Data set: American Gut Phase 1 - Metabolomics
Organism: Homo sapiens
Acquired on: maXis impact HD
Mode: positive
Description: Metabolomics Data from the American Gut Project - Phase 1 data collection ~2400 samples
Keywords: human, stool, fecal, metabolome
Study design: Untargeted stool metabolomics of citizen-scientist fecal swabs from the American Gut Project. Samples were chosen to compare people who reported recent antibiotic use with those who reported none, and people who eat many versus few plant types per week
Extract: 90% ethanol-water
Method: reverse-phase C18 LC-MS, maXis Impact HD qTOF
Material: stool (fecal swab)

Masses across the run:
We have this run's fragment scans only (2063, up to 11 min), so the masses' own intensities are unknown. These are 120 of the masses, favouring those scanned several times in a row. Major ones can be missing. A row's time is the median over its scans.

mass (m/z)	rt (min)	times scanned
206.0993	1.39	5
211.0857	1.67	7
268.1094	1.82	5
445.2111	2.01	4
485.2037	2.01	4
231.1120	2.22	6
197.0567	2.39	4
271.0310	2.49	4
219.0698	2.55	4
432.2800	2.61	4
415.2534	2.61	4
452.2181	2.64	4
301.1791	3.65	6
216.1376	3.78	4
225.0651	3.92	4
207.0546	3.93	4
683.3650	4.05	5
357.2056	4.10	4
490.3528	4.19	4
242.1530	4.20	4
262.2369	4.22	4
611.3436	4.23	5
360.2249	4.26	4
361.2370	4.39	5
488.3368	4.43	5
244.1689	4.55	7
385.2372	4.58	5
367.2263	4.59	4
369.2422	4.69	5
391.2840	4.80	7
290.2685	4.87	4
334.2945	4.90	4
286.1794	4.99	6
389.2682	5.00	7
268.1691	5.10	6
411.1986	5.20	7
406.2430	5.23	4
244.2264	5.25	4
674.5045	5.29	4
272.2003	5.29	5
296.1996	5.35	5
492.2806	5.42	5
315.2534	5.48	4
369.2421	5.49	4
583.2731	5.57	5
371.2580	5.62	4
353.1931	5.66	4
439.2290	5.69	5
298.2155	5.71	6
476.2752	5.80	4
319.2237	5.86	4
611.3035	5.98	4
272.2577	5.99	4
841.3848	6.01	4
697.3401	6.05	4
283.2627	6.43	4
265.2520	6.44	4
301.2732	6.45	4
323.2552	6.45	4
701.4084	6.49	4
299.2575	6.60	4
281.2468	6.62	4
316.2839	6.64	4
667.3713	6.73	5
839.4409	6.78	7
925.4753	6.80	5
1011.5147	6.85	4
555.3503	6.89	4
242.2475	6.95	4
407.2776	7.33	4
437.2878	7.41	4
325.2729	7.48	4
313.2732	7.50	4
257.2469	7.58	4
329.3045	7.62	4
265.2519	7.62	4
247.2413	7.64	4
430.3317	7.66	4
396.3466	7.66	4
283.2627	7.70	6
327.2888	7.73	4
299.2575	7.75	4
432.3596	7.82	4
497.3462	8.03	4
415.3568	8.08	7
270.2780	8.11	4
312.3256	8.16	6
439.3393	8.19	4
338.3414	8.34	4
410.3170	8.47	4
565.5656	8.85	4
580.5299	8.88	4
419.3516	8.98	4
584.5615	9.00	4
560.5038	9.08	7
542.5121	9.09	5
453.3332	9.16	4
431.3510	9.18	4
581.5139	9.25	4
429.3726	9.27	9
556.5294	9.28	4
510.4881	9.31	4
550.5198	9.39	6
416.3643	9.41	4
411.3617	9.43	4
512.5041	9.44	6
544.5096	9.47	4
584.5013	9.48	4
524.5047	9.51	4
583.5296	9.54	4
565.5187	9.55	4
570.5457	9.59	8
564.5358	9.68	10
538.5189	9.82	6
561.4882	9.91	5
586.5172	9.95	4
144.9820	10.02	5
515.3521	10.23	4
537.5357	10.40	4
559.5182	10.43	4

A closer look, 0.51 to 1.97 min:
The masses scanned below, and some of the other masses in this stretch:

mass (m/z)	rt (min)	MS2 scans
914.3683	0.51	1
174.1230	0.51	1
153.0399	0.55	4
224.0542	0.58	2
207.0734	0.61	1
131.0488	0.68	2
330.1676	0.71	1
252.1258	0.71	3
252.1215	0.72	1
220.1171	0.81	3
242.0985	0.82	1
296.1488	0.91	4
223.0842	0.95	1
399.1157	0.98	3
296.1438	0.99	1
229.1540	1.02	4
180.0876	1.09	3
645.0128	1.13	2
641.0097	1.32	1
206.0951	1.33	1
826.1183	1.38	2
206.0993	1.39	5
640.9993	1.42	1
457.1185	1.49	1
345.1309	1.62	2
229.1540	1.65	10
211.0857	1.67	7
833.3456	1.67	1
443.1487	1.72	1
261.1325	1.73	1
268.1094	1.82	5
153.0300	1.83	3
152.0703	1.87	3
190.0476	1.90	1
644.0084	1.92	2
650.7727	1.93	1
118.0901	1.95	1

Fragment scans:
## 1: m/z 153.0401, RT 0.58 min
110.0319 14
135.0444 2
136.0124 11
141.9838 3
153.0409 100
Best ion formula, uncertain: C5H5N4O2+.

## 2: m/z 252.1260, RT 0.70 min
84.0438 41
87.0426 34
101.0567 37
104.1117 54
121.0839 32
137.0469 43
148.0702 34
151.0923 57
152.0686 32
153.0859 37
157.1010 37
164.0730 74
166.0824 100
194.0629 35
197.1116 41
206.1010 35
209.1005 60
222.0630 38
Small ions: 157.1010 C12H13+.

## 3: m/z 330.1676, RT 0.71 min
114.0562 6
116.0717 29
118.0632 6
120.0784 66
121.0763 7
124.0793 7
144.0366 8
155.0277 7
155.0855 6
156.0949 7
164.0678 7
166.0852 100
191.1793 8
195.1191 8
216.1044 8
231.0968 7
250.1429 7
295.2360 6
Best ion formula, uncertain: C17H25NNaO4+.
Fragment ions: m/z 250.1429 C14H20NO3+ | m/z 191.1793 C14H23+ | m/z 166.0852 C9H12NO2+ | m/z 164.0678 C7H11NNaO2+ | m/z 155.0855 C12H11+ | m/z 120.0784 C6H11NNa+ | m/z 118.0632 C6H9NNa+

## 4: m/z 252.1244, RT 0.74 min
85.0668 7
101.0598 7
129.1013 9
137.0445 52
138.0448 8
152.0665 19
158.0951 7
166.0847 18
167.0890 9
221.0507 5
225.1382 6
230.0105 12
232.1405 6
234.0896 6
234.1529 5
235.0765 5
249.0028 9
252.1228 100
Small ions: 158.0951 C11H12N+, 101.0598 C5H9O2+.

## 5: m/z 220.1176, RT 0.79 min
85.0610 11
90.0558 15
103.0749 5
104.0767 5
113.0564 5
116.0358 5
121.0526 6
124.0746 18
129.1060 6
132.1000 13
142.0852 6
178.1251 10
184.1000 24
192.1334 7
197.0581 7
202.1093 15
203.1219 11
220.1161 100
Composition C9H18NO5+; not identified further.

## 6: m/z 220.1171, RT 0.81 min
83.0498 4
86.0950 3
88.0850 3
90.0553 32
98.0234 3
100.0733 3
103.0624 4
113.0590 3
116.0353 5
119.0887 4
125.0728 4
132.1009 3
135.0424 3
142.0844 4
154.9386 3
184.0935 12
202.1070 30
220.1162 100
[M+H]+ of C9H17NO5, probably pantothenic acid, CC(C)(CO)C(O)C(=O)NCCC(=O)O. This scan alone may not settle the call.
Fragment ions: m/z 220.1162 precursor | m/z 202.1070 C9H16NO4+ | m/z 132.1009 C6H14NO2+ | m/z 113.0590 C6H9O2+ | m/z 98.0234 C4H4NO2+ | m/z 90.0553 C3H8NO2+ | m/z 83.0498 C5H7O+
Candidates for C9H17NO5 [M+H]+, with the chance of each: pantothenic acid, CC(C)(CO)C(O)C(=O)NCCC(=O)O, p=0.86 | none of these, p=0.14

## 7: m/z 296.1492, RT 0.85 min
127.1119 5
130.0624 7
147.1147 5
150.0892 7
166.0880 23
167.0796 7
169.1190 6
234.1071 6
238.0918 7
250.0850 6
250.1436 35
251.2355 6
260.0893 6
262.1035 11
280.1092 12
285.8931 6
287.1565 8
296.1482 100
Best ion formula, uncertain: C15H22NO5+.

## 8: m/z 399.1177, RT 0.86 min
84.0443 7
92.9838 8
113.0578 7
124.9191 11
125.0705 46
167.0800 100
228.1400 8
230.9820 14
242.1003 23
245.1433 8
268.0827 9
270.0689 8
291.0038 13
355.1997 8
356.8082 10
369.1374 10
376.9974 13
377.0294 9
Small ions: 125.0705 C6H9N2O+, 84.0443 C4H6NO+.

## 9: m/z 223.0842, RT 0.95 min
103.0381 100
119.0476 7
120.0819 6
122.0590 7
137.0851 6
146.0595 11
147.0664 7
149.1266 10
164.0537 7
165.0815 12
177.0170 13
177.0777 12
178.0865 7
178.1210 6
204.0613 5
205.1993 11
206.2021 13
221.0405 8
Mass differences fit CH2O2 to 177.0777. Small ions: 103.0381 C4H7O3+.

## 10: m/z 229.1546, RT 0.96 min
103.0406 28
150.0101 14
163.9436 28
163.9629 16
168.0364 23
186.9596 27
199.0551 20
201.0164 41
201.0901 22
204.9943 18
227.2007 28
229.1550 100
Composition C11H21N2O3+; not identified further. This scan alone may not settle the call. Much of the strong signal is not assigned to this ion.

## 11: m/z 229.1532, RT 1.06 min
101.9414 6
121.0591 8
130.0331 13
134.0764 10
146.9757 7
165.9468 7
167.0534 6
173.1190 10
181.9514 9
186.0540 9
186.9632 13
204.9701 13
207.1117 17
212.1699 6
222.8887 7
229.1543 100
Best ion formula, uncertain: C11H21N2O3+. This scan alone may not settle the call.

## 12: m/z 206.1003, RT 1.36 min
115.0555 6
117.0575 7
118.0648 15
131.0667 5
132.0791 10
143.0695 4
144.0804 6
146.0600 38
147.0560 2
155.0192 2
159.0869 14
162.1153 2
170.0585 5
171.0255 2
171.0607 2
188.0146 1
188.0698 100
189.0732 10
Small ions: 144.0804 C10H10N+, 118.0648 C8H8N+.

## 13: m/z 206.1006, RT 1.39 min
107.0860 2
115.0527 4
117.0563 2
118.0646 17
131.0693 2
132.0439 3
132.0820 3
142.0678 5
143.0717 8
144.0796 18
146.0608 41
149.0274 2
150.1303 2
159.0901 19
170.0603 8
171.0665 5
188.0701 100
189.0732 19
Small ions: 144.0796 C10H10N+, 118.0646 C8H8N+.

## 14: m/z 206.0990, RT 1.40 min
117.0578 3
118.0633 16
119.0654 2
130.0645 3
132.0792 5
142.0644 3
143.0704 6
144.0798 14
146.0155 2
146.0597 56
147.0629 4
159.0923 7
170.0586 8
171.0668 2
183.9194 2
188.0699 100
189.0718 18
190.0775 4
Small ions: 144.0798 C10H10N+.

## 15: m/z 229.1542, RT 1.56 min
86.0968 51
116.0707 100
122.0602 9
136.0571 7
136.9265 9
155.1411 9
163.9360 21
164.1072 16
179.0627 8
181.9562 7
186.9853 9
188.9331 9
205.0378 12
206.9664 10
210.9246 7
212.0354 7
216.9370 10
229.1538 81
Likely formula C11H20N2O3 ([M+H]+, ion C11H21N2O3+). Class: Carboxylic acids and derivatives.
Fragment ions: m/z 229.1538 precursor | m/z 164.1072 C10H14NO+ | m/z 122.0602 C7H8NO+ | m/z 116.0707 C5H10NO2+ | m/z 86.0968 C5H12N+
Candidates for C11H20N2O3 [M+H]+, with the chance of each: H-Ile-Pro-OH, CCC(C)C(N)C(=O)N1CCCC1C(=O)O, p=0.25 | Leucylproline, CC(C)CC(N)C(=O)N1CCCC1C(=O)O, p=0.15 | none of these, p=0.60

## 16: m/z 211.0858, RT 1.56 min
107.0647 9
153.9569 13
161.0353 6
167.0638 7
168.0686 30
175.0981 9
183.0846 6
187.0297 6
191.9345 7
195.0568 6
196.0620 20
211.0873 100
[M+H]+ of C13H10N2O; best candidate, uncertain: Pyocyanin, C[n+]1c2ccccc2nc2c([O-])cccc21.

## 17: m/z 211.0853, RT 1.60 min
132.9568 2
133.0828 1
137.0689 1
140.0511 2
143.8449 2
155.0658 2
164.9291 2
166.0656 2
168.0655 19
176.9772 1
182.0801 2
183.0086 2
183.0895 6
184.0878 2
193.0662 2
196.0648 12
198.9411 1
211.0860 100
Composition C13H11N2O+; not identified further. This scan alone may not settle the call.

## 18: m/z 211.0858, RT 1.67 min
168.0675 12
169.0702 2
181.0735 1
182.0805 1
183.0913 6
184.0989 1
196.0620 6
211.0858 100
Level 2: Pyocyanin | C13H10N2O | [M+H]+ | Cn1c2cccc(=O)c-2nc2ccccc21 Regioisomers cannot be ruled out by MS2.
Fragment ions: m/z 211.0858 precursor | m/z 196.0620 C12H8N2O+• | m/z 183.0913 C12H11N2+ | m/z 168.0675 C11H8N2+•

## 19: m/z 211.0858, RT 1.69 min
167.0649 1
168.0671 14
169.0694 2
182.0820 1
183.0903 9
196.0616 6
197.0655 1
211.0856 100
Level 2: Pyocyanin | C13H10N2O | [M+H]+ | c1ccc2nc3c(=O)cccc-3n(C)c2c1 Isomers are not excluded.
Fragment ions: m/z 211.0856 precursor | m/z 196.0616 C12H8N2O+• | m/z 183.0903 C12H11N2+ | m/z 168.0671 C11H8N2+•

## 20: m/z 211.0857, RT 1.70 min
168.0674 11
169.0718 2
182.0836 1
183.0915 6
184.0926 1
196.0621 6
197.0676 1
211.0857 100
Putatively Pyocyanin (C13H10N2O, [M+H]+): Cn1c2cccc(=O)c-2nc2ccccc21.
Fragment ions: m/z 211.0857 precursor | m/z 196.0621 C12H8N2O+• | m/z 183.0915 C12H11N2+ | m/z 168.0674 C11H8N2+•

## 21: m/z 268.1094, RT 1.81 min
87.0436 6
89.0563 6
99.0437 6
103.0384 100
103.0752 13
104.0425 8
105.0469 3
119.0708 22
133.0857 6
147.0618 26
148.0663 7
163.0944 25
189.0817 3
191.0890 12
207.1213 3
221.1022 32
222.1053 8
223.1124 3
Small ions: 103.0752 C5H11O2+, 99.0437 C5H7O2+, 87.0436 C4H7O2+.

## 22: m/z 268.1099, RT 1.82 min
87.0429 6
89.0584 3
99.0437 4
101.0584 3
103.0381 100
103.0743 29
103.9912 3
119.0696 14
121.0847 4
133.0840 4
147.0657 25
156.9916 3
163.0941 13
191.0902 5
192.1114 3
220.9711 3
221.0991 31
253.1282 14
Not annotated.

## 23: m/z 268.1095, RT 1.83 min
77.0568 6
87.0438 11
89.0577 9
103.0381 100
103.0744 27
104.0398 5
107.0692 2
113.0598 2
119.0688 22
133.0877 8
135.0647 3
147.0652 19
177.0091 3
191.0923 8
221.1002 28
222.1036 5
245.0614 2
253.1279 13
Small ions: 87.0438 C4H7O2+.

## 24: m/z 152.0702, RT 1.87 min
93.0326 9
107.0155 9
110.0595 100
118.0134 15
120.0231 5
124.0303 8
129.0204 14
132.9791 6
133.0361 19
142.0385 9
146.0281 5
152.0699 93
Likely formula C8H9NO2 ([M+H]+, ion C8H10NO2+).
Fragment ions: m/z 152.0699 precursor | m/z 110.0595 C6H8NO+ | m/z 93.0326 C6H5O+
Candidates for C8H9NO2 [M+H]+, with the chance of each: 3-Acetamidophenol, CC(=O)Nc1cccc(O)c1, p=0.35 | N-[(E)-2-(furan-3-yl)ethenyl]acetamide, CC(=O)NC=Cc1ccoc1, p=0.04 | none of these, p=0.61

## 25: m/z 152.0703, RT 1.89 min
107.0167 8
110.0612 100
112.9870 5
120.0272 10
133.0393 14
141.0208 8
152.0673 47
Composition C8H10NO2+; not identified further.

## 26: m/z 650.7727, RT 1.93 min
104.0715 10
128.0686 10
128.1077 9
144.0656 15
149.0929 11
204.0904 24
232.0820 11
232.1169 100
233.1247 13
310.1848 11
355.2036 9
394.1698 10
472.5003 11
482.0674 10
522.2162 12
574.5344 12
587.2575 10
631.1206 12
Small ions: 144.0656 C6H10NO3+.

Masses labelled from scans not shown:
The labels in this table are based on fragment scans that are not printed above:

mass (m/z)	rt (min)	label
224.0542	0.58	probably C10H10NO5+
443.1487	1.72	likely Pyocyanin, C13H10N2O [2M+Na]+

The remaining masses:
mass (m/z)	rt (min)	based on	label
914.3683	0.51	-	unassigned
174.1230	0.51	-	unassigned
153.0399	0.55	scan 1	tentatively C5H5N4O2+
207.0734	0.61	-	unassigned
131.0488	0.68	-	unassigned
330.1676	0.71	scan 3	tentatively C17H25NNaO4+
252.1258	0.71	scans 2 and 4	unassigned
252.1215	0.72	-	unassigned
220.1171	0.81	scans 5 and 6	likely pantothenic acid, C9H17NO5 [M+H]+
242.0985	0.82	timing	probably [M+Na]+ of the molecule that gives 220.1171 (likely pantothenic acid)
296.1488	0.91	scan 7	tentatively C15H22NO5+
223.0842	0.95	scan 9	unassigned
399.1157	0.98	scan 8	unassigned
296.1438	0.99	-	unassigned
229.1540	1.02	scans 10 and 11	probably C11H21N2O3+ (the spectrum may be mixed)
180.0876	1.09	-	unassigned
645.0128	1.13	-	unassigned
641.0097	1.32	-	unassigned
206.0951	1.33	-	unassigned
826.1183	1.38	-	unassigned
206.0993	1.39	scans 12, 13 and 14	unassigned
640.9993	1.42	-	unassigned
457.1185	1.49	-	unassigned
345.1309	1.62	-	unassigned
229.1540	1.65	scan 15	probably C11H20N2O3 [M+H]+
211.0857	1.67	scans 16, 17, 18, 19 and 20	putatively Pyocyanin, C13H10N2O [M+H]+
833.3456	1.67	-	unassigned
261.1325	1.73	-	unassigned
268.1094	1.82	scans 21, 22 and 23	unassigned
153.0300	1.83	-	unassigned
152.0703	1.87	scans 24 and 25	probably C8H9NO2 [M+H]+
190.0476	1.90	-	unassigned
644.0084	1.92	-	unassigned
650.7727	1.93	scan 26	unassigned
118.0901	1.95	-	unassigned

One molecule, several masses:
- At 0.81 min, 2 masses probably come from one molecule, likely pantothenic acid (C9H17NO5): 220.1171 [M+H]+ and 242.0985 [M+Na]+.